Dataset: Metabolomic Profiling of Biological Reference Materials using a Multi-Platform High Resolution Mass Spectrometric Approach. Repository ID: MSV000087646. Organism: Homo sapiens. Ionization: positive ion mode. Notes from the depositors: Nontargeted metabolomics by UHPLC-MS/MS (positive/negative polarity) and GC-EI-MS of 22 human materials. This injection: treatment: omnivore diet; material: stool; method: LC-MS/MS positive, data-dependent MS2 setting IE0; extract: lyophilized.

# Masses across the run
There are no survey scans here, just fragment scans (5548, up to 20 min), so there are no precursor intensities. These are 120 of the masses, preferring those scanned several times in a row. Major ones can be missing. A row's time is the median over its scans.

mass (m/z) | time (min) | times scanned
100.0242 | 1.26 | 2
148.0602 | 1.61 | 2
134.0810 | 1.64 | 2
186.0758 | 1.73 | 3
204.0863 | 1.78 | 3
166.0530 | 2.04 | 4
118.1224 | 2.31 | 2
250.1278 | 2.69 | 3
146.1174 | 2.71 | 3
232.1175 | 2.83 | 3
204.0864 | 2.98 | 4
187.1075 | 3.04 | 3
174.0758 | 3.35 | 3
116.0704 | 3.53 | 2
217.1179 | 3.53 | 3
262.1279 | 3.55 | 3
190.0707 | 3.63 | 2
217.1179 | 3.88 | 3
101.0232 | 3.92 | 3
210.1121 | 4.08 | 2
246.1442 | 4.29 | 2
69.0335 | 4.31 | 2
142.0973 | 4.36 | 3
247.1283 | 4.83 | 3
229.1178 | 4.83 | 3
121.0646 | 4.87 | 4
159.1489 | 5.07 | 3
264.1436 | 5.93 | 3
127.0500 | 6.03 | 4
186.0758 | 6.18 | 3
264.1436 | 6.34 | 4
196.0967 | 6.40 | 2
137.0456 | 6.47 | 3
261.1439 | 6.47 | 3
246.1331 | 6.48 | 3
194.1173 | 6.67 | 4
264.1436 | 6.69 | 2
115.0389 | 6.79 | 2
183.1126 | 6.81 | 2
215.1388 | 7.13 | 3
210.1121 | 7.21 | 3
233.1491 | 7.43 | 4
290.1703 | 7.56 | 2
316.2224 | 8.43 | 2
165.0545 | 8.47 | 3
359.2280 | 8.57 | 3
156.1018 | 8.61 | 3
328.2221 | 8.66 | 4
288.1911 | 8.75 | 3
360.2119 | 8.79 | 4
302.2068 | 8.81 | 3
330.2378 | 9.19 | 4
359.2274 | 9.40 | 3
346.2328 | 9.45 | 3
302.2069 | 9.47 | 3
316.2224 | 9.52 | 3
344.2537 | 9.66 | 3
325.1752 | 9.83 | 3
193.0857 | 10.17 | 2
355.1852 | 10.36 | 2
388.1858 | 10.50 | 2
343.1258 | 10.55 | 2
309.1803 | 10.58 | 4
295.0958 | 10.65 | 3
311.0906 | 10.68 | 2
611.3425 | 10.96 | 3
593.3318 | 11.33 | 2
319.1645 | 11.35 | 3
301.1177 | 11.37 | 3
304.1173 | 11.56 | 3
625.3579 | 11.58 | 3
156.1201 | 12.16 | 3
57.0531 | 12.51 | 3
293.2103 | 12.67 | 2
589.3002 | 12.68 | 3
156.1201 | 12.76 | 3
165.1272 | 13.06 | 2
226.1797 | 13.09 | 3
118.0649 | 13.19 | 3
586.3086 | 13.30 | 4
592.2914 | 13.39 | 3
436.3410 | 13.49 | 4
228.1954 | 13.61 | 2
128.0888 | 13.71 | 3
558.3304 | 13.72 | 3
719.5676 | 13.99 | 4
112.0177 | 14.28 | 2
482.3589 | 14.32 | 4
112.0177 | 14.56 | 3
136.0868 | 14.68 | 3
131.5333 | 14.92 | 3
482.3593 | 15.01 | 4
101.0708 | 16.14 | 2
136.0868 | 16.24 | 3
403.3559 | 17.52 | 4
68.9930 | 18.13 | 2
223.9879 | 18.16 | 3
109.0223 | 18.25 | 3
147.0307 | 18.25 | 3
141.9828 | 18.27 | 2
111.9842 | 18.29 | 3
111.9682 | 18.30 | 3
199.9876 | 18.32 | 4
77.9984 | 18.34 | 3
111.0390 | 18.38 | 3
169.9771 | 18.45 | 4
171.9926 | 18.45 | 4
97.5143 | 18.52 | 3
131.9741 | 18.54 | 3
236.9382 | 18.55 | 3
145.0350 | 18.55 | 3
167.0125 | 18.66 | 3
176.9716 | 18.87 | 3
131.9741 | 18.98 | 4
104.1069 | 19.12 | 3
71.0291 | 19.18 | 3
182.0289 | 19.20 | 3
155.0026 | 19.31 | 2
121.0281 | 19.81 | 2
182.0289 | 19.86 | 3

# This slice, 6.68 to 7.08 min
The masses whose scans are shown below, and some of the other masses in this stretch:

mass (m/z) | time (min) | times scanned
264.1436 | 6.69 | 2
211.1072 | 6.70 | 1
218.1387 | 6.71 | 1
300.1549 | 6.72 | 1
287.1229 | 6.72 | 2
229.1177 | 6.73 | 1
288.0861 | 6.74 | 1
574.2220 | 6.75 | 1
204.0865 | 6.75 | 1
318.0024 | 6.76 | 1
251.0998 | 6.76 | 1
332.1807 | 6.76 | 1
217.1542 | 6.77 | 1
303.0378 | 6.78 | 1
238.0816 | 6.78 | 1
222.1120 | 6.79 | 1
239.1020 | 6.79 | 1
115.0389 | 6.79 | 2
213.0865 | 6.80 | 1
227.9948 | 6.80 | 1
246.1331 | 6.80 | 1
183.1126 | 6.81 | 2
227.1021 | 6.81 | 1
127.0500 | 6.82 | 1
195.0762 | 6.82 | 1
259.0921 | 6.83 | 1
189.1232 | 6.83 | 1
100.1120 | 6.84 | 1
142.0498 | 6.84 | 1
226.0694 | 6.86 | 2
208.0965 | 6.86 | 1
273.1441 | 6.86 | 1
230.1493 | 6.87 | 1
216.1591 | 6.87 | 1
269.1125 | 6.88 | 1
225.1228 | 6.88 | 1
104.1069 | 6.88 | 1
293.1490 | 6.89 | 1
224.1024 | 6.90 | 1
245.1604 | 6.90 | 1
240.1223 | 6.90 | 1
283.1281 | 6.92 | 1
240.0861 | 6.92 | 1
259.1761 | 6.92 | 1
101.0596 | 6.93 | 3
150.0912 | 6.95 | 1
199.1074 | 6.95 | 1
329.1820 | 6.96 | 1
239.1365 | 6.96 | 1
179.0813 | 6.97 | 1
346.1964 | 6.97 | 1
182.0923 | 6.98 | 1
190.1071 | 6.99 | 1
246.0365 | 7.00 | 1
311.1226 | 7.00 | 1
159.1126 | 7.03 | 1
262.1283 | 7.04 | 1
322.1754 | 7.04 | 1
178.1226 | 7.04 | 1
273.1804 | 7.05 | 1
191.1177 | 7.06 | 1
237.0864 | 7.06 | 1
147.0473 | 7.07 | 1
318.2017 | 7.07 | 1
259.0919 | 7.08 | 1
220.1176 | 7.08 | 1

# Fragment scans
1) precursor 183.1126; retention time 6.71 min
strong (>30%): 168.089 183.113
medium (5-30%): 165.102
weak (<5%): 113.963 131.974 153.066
Likely formula C9H14N2O2 ([M+H]+, ion C9H15N2O2+). Estimated probability 0.96.
Peaks:
  183.113: precursor
  168.089: C8H12N2O2+•
  165.102: C9H13N2O+ loss of H2O
  153.066: C7H9N2O2+ loss of C2H6

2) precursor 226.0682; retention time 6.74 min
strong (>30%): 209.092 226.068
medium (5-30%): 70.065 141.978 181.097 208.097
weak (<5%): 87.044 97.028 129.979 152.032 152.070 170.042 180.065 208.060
Ion formula C8H13NNaO5+; adduct and structure open. This ion alone may not settle the call.

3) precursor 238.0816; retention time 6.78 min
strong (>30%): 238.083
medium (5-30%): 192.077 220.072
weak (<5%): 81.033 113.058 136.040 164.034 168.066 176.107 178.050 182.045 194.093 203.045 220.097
Likely formula C10H11N3O4 ([M+H]+, ion C10H12N3O4+). Estimated probability 0.86. Class: Carboxylic acids and derivatives.
Peaks:
  238.083: precursor
  220.072: C10H10N3O3+ loss of H2O
  194.093: C9H12N3O2+ loss of CO2
  192.077: C9H10N3O2+ loss of CH2O2
  182.045: C8H8NO4+ loss of C2H4N2
  178.050: C9H8NO3+ loss of CH4N2O
  168.066: C8H10NO3+ loss of C2H2N2O
  164.034: C8H6NO3+ loss of C2H6N2O
  136.040: C7H6NO2+
  81.033: C5H5O+

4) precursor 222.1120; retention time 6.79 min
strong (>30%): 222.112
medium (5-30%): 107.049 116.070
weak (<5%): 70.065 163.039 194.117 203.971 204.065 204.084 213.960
Likely formula C12H15NO3 ([M+H]+, ion C12H16NO3+). Estimated probability 0.98. Class: Carboxylic acids and derivatives.
Peaks:
  222.112: precursor
  194.117: C11H16NO2+ loss of CO
  163.039: C9H7O3+ loss of C3H9N
  116.070: C5H10NO2+
  107.049: C7H7O+
  70.065: C4H8N+

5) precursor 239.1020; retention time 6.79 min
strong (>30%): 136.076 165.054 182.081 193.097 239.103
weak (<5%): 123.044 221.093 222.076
[M+H]+, C11H14N2O4, NCC(O)=NC(Cc1ccc(O)cc1)C(=O)O, Gly-Tyr [level 2] A positional isomer or stereoisomer could give the same spectrum.
Peaks:
  239.103: precursor
  193.097: C10H13N2O2+ loss of CH2O2
  182.081: C9H12NO3+ loss of C2H3NO
  165.054: C9H9O3+ loss of C2H6N2O
  136.076: C8H10NO+ tyrosine immonium
  123.044: C7H7O2+

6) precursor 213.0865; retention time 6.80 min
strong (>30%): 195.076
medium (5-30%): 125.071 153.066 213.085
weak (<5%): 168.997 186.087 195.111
Tentatively O=C(O)CC1NC(=O)C2CCCN2C1=O or a related isomer (C9H12N2O4, [M+H]+). Estimated probability 0.57. Class: Carboxylic acids and derivatives.
Peaks:
  213.085: precursor
  195.076: C9H11N2O3+ loss of H2O
  153.066: C7H9N2O2+ loss of C2H4O2
  125.071: C6H9N2O+ loss of C3H4O3

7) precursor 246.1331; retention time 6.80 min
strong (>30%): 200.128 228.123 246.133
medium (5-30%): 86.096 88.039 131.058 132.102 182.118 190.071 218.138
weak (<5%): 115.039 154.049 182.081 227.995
Ion formula C11H20NO5+; adduct and structure open. Estimated probability 1.00.
Peaks:
  246.133: precursor
  228.123: C11H18NO4+ loss of H2O
  218.138: C10H20NO4+ loss of CO
  200.128: C10H18NO3+ loss of CH2O2
  190.071: C7H12NO5+ loss of C4H8
  182.118: C10H16NO2+ loss of CH2O2 + H2O
  132.102: C6H14NO2+
  88.039: C3H6NO2+
  86.096: C5H12N+

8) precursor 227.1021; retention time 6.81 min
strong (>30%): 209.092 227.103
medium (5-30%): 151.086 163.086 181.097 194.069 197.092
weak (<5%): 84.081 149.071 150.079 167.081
Likely formula C10H14N2O4 ([M+H]+, ion C10H15N2O4+). Estimated probability 0.99. Class: Carboxylic acids and derivatives.
Peaks:
  227.103: precursor
  209.092: C10H13N2O3+ loss of H2O
  197.092: C9H13N2O3+ loss of CH2O
  181.097: C9H13N2O2+ loss of CH2O2
  167.081: C8H11N2O2+ loss of C2H4O2
  163.086: C9H11N2O+ loss of CH2O2 + H2O
  151.086: C8H11N2O+ loss of C2H4O3
  149.071: C8H9N2O+ loss of C2H6O3

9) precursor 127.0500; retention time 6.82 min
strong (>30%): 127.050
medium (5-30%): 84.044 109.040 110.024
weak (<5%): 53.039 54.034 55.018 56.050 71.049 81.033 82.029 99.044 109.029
Putatively Thymine (C5H6N2O2, [M+H]+): Cc1cnc(O)nc1O.
Peaks:
  127.050: precursor
  110.024: C5H4NO2+ loss of NH3
  109.040: C5H5N2O+ loss of H2O
  84.044: C4H6NO+ loss of HNCO
  82.029: C4H4NO+ loss of CH3NO
  56.050: C3H6N+ loss of C2HNO2
  54.034: C3H4N+ loss of C2H3NO2

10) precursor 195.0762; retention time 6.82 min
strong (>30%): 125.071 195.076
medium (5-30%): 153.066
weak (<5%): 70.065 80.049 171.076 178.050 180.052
Comes out with scan 6, and together they fit one molecule, C9H12N2O4, as [M+H]+ there and [M+H-H2O]+ here. The ion is then C9H11N2O3+.
Peaks:
  195.076: precursor
  153.066: C7H9N2O2+ loss of C2H2O
  125.071: C6H9N2O+ loss of C3H2O2

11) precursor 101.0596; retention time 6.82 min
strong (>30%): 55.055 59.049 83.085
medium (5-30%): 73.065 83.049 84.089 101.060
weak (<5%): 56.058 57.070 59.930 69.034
Likely formula C5H8O2 ([M+H]+, ion C5H9O2+). Estimated probability 0.97.
Structure candidates for C5H8O2 [M+H]+, most likely first:
  26% Methyl methacrylate, C=C(C)C(=O)OC
  5% Tiglic acid, CC=C(C)C(=O)O
  69% other
Peaks:
  101.060: precursor
  83.049: C5H7O+ loss of H2O
  73.065: C4H9O+ loss of CO
  59.049: C3H7O+ loss of C2H2O
  55.055: C4H7+ loss of CH2O2

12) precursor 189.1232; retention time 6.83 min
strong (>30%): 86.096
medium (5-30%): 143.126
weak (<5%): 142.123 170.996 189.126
Likely formula C8H16N2O3 ([M+H]+, ion C8H17N2O3+). Estimated probability 0.95. Class: Carboxylic acids and derivatives.
Structure candidates for C8H16N2O3 [M+H]+, most likely first:
  17% Gly-Ile, CCC(C)C(NC(=O)CN)C(=O)O
  5% Gly-Leu, CC(C)CC(NC(=O)CN)C(=O)O
  78% other
Peaks:
  86.096: C5H12N+

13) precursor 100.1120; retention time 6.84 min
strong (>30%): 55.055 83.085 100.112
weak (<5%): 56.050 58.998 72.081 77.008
Ion formula C6H14N+; adduct and structure open. Estimated probability 1.00. Class: Organonitrogen compounds.
Peaks:
  100.112: precursor
  83.085: C6H11+ loss of NH3
  55.055: C4H7+ loss of C2H7N

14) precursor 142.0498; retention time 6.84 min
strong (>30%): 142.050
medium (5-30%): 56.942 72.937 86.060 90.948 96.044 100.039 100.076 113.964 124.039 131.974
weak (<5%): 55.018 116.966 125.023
Tentative composition C6H8NO3+.

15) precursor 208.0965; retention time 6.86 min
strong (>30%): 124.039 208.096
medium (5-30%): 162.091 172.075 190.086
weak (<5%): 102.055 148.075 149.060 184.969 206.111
Likely formula C11H13NO3 ([M+H]+, ion C11H14NO3+). Estimated probability 0.76.
Peaks:
  208.096: precursor
  190.086: C11H12NO2+ loss of H2O
  172.075: C11H10NO+ loss of 2 H2O
  162.091: C10H12NO+ loss of CH2O2
  149.060: C9H9O2+ loss of C2H5NO
  124.039: C6H6NO2+ loss of C5H8O

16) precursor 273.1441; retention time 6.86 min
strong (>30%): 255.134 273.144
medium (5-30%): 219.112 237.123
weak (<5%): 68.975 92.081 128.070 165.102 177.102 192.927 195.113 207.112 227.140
Likely formula C12H20N2O5 ([M+H]+, ion C12H21N2O5+). Estimated probability 0.93. Class: Diazines.
Structure candidates for C12H20N2O5 [M+H]+, most likely first:
  22% 4-[5-(3,4-dihydroxybutyl)pyrazin-2-yl]butane-1,2,3-triol, OCC(O)CCc1cnc(CC(O)C(O)CO)cn1
  6% 1-[6-(4-hydroxybutyl)pyrazin-2-yl]butane-1,2,3,4-tetrol, OCCCCc1cncc(C(O)C(O)C(O)CO)n1
  4% 4-[6-(2,3-dihydroxybutyl)pyrazin-2-yl]butane-1,2,3-triol, CC(O)C(O)Cc1cncc(CC(O)C(O)CO)n1
  3% 4-[5-(2,3-dihydroxybutyl)pyrazin-2-yl]butane-1,2,3-triol, CC(O)C(O)Cc1cnc(CC(O)C(O)CO)cn1
  65% other
Peaks:
  273.144: precursor
  255.134: C12H19N2O4+ loss of H2O
  237.123: C12H17N2O3+ loss of 2 H2O
  227.140: C11H19N2O3+ loss of CH2O2
  219.112: C12H15N2O2+ loss of 3 H2O
  207.112: C11H15N2O2+
  195.113: C10H15N2O2+ loss of C2H6O3
  177.102: C10H13N2O+
  165.102: C9H13N2O+
  128.070: C6H10NO2+

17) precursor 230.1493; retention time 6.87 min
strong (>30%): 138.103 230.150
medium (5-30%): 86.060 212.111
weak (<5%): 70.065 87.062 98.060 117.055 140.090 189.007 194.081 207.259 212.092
Tentative composition C10H20N3O3+. This ion alone may not settle the call. Estimated probability 0.75.
Peaks:
  230.150: precursor
  138.103: C7H12N3+ loss of C3H8O3
  117.055: C5H9O3+
  98.060: C5H8NO+
  86.060: C4H8NO+
  70.065: C4H8N+

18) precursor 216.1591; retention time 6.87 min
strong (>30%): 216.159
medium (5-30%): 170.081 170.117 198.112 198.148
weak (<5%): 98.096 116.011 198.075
Likely formula C11H21NO3 ([M+H]+, ion C11H22NO3+). Estimated probability 0.78.
Peaks:
  216.159: precursor
  198.148: C11H20NO2+ loss of H2O
  170.117: C9H16NO2+ loss of C2H6O
  98.096: C6H12N+

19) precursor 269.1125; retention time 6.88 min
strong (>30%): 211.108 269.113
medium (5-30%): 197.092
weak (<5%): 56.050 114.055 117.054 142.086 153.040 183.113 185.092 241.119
Likely formula C12H16N2O5 ([M+H]+, ion C12H17N2O5+). Estimated probability 0.90.
Peaks:
  269.113: precursor
  211.108: C10H15N2O3+ loss of C2H2O2
  197.092: C9H13N2O3+ loss of C3H4O2

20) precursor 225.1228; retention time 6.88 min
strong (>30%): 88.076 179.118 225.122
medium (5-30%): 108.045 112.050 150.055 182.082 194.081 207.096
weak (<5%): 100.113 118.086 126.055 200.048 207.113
Likely formula C11H16N2O3 ([M+H]+, ion C11H17N2O3+). Estimated probability 0.90.
Peaks:
  225.122: precursor
  207.113: C11H15N2O2+ loss of H2O
  194.081: C10H12NO3+ loss of CH5N
  182.082: C9H12NO3+ loss of C2H5N
  179.118: C10H15N2O+ loss of CH2O2
  150.055: C8H8NO2+ loss of C3H9NO
  118.086: C5H12NO2+
  108.045: C6H6NO+
  88.076: C4H10NO+

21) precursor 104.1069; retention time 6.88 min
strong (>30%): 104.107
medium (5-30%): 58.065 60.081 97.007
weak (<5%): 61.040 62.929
Ion formula C5H14NO+; adduct and structure open. Estimated probability 1.00. Class: Organonitrogen compounds. Possibly formed in the source.
Peaks:
  104.107: precursor
  60.081: C3H10N+ loss of C2H4O
  58.065: C3H8N+ loss of C2H6O

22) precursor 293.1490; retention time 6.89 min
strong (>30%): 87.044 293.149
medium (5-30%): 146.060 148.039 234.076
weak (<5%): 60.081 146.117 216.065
Likely formula C15H21N2O4 ([M]+, ion C15H21N2O4+). Estimated probability 0.88.
Structure candidates for C15H21N2O4 [M]+, most likely first:
  23% C[N+](C)(C)CCOC(=O)CC1(O)C(=O)Nc2ccccc21 (in silico)
  77% other
Peaks:
  293.149: precursor
  234.076: C12H12NO4+ loss of C3H9N
  216.065: C12H10NO3+
  148.039: C8H6NO2+
  146.117: C7H16NO2+
  146.060: C9H8NO+
  87.044: C4H7O2+

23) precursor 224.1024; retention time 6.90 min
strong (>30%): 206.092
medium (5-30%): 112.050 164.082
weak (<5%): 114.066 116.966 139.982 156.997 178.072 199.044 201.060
Likely formula C10H13N3O3 ([M+H]+, ion C10H14N3O3+). Estimated probability 0.77.
Peaks:
  206.092: C10H12N3O2+ loss of H2O
  164.082: C8H10N3O+ loss of C2H4O2
  112.050: C4H6N3O+

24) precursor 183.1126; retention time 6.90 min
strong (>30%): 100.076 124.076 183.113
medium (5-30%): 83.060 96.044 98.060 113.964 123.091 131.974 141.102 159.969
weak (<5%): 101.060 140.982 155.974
Ion formula C9H15N2O2+; adduct and structure open. Estimated probability 0.97.
Structure candidates for C9H14N2O2 [M+H]+, most likely first:
  9% CC(=O)NCCCN1CC=CC1=O (in silico)
  4% CC#CC(=O)NCCCNC(C)=O (in silico)
  87% other
Peaks:
  183.113: precursor
  141.102: C7H13N2O+ loss of C2H2O
  124.076: C7H10NO+ loss of C2H5NO
  123.091: C7H11N2+ loss of C2H4O2
  101.060: C5H9O2+ loss of C4H6N2
  100.076: C5H10NO+ loss of C4H5NO
  98.060: C5H8NO+ loss of C4H7NO
  96.044: C5H6NO+ loss of C4H9NO
  83.060: C4H7N2+

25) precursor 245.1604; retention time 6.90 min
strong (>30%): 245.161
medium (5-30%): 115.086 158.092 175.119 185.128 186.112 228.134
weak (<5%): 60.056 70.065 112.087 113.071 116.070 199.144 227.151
Likely formula C10H20N4O3 ([M+H]+, ion C10H21N4O3+). Estimated probability 0.94. Class: Carboxylic acids and derivatives.
Structure candidates for C10H20N4O3 [M+H]+, most likely first:
  11% C4:0 N-Acyl Arginine, CCCC(=O)NC(CCCNC(=N)N)C(=O)O (in silico)
  89% other
Peaks:
  245.161: precursor
  228.134: C10H18N3O3+ loss of NH3
  227.151: C10H19N4O2+ loss of H2O
  186.112: C9H16NO3+ loss of CH5N3
  185.128: C9H17N2O2+ loss of CH4N2O
  175.119: C6H15N4O2+ loss of C4H6O
  158.092: C6H12N3O2+ loss of C4H9NO
  116.070: C5H10NO2+
  115.086: C5H11N2O+
  113.071: C5H9N2O+
  112.087: C5H10N3+
  70.065: C4H8N+

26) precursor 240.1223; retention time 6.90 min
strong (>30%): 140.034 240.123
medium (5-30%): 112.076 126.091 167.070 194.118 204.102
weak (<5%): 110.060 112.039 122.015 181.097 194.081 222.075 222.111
Likely formula C12H17NO4 ([M+H]+, ion C12H18NO4+). Estimated probability 0.75.
Peaks:
  240.123: precursor
  204.102: C12H14NO2+ loss of 2 H2O
  194.118: C11H16NO2+ loss of CH2O2
  167.070: C9H11O3+ loss of C3H7NO
  140.034: C6H6NO3+
  126.091: C7H12NO+
  112.076: C6H10NO+
  110.060: C6H8NO+

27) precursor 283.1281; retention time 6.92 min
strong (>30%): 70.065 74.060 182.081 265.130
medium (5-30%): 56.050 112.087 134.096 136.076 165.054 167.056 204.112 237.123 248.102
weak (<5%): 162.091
Likely Thr-Tyr, CC(O)C(N)C(=O)NC(Cc1ccc(O)cc1)C(=O)O or a close isomer (C13H18N2O5, [M+H]+). Estimated probability 0.72. Class: Carboxylic acids and derivatives.
Peaks:
  237.123: C12H17N2O3+ loss of CH2O2
  182.081: C9H12NO3+
  165.054: C9H9O3+
  162.091: C10H12NO+
  136.076: C8H10NO+
  134.096: C9H12N+
  74.060: C3H8NO+
  70.065: C4H8N+
  56.050: C3H6N+

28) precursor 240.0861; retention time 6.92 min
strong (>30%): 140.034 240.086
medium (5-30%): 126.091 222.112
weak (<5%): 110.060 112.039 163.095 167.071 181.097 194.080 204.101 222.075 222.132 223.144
Likely formula C11H13NO5 ([M+H]+, ion C11H14NO5+). Estimated probability 0.94. Class: Pyridines and derivatives.
Peaks:
  240.086: precursor
  140.034: C6H6NO3+
  126.091: C7H12NO+
  110.060: C6H8NO+

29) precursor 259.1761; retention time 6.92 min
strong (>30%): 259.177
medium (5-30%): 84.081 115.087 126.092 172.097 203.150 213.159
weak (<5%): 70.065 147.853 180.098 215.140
Tentative composition C11H23N4O3+. This scan alone may not settle the call. Estimated probability 0.80.
Peaks:
  259.177: precursor
  203.150: C8H19N4O2+ loss of C3H4O
  172.097: C8H14NO3+ loss of C3H9N3
  126.092: C7H12NO+
  115.087: C5H11N2O+
  84.081: C5H10N+
  70.065: C4H8N+

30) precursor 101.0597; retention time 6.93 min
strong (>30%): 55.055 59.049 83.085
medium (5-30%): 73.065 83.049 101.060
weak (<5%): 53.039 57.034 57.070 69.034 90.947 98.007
Likely formula C5H8O2 ([M+H]+, ion C5H9O2+). Estimated probability 0.98.
Structure candidates for C5H8O2 [M+H]+, most likely first:
  13% Methyl methacrylate, C=C(C)C(=O)OC
  5% Tiglic acid, CC=C(C)C(=O)O
  82% other
Peaks:
  101.060: precursor
  83.049: C5H7O+ loss of H2O
  73.065: C4H9O+ loss of CO
  59.049: C3H7O+ loss of C2H2O
  55.055: C4H7+ loss of CH2O2

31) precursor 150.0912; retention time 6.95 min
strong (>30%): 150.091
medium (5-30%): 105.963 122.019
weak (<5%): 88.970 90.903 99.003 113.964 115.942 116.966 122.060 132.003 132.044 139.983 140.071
Tentative composition C9H12NO+.

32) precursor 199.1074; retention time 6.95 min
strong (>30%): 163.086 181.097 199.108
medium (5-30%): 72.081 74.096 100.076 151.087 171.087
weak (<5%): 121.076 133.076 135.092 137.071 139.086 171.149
Tentatively 2-Methyl-3-(2',3',4'-trihydroxybutyl)pyrazine, Cc1nccnc1CC(O)C(O)CO (C9H14N2O3, [M+H]+). Estimated probability 0.53.
Structure candidates for C9H14N2O3 [M+H]+, most likely first:
  53% 2-Methyl-3-(2',3',4'-trihydroxybutyl)pyrazine, Cc1nccnc1CC(O)C(O)CO
  9% 4-(6-methylpyrazin-2-yl)butane-1,2,3-triol, Cc1cncc(CC(O)C(O)CO)n1
  38% other
Peaks:
  199.108: precursor
  181.097: C9H13N2O2+ loss of H2O
  163.086: C9H11N2O+ loss of 2 H2O
  151.087: C8H11N2O+ loss of CH4O2
  137.071: C7H9N2O+ loss of C2H6O2
  135.092: C8H11N2+ loss of CH2O2 + H2O
  100.076: C5H10NO+ loss of C4H5NO2
  74.096: C4H12N+
  72.081: C4H10N+

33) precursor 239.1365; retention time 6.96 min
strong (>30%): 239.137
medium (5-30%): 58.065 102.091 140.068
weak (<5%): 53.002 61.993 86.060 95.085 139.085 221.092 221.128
Likely formula C10H20N2O3 ([M+Na]+, ion C10H20N2NaO3+). Estimated probability 0.72. Class: Carboxylic acids and derivatives.
Peaks:
  239.137: precursor
  140.068: C5H11NNaO2+ loss of C5H9NO
  102.091: C5H12NO+
  95.085: C7H11+
  86.060: C4H8NO+
  58.065: C3H8N+
  53.002: C3HO+

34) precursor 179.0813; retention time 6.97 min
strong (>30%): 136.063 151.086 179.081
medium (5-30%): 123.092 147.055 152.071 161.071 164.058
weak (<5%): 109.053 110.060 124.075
Ion formula C9H11N2O2+; adduct and structure open. Estimated probability 0.99.
Peaks:
  179.081: precursor
  164.058: C8H8N2O2+•
  161.071: C9H9N2O+ loss of H2O
  152.071: C8H10NO2+ loss of HCN
  151.086: C8H11N2O+ loss of CO
  147.055: C8H7N2O+ loss of CH4O
  136.063: C7H8N2O+•
  124.075: C7H10NO+ loss of C2HNO
  123.092: C7H11N2+ loss of C2O2

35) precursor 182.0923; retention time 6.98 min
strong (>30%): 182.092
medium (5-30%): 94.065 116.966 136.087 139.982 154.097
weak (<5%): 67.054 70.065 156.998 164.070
Likely formula C8H11N3O2 ([M+H]+, ion C8H12N3O2+). Estimated probability 0.95.
Peaks:
  182.092: precursor
  154.097: C7H12N3O+ loss of CO
  136.087: C7H10N3+ loss of CH2O2
  94.065: C6H8N+ loss of C2H4N2O2

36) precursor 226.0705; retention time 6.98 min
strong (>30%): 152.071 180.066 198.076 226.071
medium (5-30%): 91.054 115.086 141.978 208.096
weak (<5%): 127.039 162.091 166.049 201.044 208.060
Ion formula C10H12NO5+; adduct and structure open. Estimated probability 1.00. Class: Carboxylic acids and derivatives.
Peaks:
  226.071: precursor
  198.076: C9H12NO4+ loss of CO
  180.066: C9H10NO3+ loss of CH2O2
  152.071: C8H10NO2+ loss of C2H2O3
  141.978: C4NO5+ loss of C6H12
  91.054: C7H7+

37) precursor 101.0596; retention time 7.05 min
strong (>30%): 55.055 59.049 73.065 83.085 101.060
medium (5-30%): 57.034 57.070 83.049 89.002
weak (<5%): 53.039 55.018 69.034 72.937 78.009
Likely formula C5H8O2 ([M+H]+, ion C5H9O2+). Estimated probability 0.98.
Structure candidates for C5H8O2 [M+H]+, most likely first:
  13% Methyl methacrylate, C=C(C)C(=O)OC
  5% Tiglic acid, CC=C(C)C(=O)O
  82% other
Peaks:
  101.060: precursor
  83.049: C5H7O+ loss of H2O
  73.065: C4H9O+ loss of CO
  69.034: C4H5O+ loss of CH4O
  59.049: C3H7O+ loss of C2H2O
  57.070: C4H9+ loss of CO2
  57.034: C3H5O+ loss of C2H4O
  55.055: C4H7+ loss of CH2O2

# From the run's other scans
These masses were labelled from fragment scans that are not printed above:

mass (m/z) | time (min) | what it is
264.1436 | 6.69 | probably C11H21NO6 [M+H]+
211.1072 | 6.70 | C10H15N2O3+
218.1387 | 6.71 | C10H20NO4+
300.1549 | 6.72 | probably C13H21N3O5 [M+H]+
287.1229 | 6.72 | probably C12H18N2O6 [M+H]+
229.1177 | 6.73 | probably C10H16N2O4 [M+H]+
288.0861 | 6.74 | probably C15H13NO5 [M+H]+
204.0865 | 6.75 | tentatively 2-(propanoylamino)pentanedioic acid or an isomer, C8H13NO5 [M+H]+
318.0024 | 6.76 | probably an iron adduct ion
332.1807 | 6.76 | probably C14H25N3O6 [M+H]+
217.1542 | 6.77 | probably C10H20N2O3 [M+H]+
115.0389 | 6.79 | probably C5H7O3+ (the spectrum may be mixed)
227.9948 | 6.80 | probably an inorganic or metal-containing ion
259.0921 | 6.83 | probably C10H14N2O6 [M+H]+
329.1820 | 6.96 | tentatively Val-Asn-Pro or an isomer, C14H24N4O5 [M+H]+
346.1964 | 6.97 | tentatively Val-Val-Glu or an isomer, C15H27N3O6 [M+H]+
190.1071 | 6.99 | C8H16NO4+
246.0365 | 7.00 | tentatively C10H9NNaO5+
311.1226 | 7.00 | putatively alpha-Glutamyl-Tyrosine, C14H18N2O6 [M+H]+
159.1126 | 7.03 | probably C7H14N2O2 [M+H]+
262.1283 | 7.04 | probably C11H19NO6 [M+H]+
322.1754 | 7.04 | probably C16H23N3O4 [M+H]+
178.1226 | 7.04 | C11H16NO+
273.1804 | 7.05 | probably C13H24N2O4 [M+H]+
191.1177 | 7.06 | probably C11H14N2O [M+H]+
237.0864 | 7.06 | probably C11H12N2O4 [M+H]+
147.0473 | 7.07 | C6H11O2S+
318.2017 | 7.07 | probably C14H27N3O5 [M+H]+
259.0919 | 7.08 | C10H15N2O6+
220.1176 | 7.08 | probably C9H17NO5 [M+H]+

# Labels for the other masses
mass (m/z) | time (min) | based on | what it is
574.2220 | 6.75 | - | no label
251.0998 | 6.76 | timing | probably [M+Na]+ of the molecule that gives 229.1177 (C10H16N2O4)
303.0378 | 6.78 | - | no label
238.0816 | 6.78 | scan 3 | probably C10H11N3O4 [M+H]+
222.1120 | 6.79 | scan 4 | probably C12H15NO3 [M+H]+
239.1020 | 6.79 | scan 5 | putatively Gly-Tyr, C11H14N2O4 [M+H]+
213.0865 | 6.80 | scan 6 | tentatively O=C(O)CC1NC(=O)C2CCCN2C1=O or an isomer, C9H12N2O4 [M+H]+
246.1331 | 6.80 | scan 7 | C11H20NO5+
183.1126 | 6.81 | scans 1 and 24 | probably C9H14N2O2 [M+H]+
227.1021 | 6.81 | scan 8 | probably C10H14N2O4 [M+H]+
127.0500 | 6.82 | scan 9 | putatively Thymine, C5H6N2O2 [M+H]+
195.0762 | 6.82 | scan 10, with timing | probably [M+H-H2O]+ of the molecule that gives 213.0865 (tentatively O=C(O)CC1NC(=O)C2CCCN2C1=O or an isomer)
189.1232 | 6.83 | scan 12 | probably C8H16N2O3 [M+H]+
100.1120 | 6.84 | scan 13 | C6H14N+
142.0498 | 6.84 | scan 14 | tentatively C6H8NO3+
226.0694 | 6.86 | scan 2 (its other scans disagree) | probably C8H13NNaO5+
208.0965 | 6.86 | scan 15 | probably C11H13NO3 [M+H]+
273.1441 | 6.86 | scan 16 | probably C12H20N2O5 [M+H]+
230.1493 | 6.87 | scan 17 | tentatively C10H20N3O3+
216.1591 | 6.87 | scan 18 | probably C11H21NO3 [M+H]+
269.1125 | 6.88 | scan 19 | probably C12H16N2O5 [M+H]+
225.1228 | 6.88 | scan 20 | probably C11H16N2O3 [M+H]+
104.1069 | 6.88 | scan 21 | C5H14NO+
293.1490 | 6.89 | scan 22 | probably C15H21N2O4 [M]+
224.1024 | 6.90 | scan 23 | probably C10H13N3O3 [M+H]+
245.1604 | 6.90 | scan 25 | probably C10H20N4O3 [M+H]+
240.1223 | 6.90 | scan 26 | probably C12H17NO4 [M+H]+
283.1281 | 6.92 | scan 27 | likely Thr-Tyr or an isomer, C13H18N2O5 [M+H]+
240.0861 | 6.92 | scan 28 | probably C11H13NO5 [M+H]+
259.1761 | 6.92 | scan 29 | tentatively C11H23N4O3+
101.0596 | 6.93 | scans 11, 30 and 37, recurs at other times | probably C5H8O2 [M+H]+ (perhaps background, or a peak's tail)
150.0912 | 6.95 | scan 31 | tentatively C9H12NO+
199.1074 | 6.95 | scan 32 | tentatively 2-Methyl-3-(2',3',4'-trihydroxybutyl)pyrazine, C9H14N2O3 [M+H]+
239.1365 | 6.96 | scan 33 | probably C10H20N2O3 [M+Na]+
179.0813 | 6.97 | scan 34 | C9H11N2O2+
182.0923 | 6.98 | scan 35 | probably C8H11N3O2 [M+H]+

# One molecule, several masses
- At 6.73 min, 2 masses probably come from one molecule, C10H16N2O4: 229.1177 [M+H]+ and 251.0998 [M+Na]+.
- At 6.80 min, 2 masses probably come from one molecule, tentatively O=C(O)CC1NC(=O)C2CCCN2C1=O or an isomer (C9H12N2O4): 213.0865 [M+H]+ and 195.0762 [M+H-H2O]+.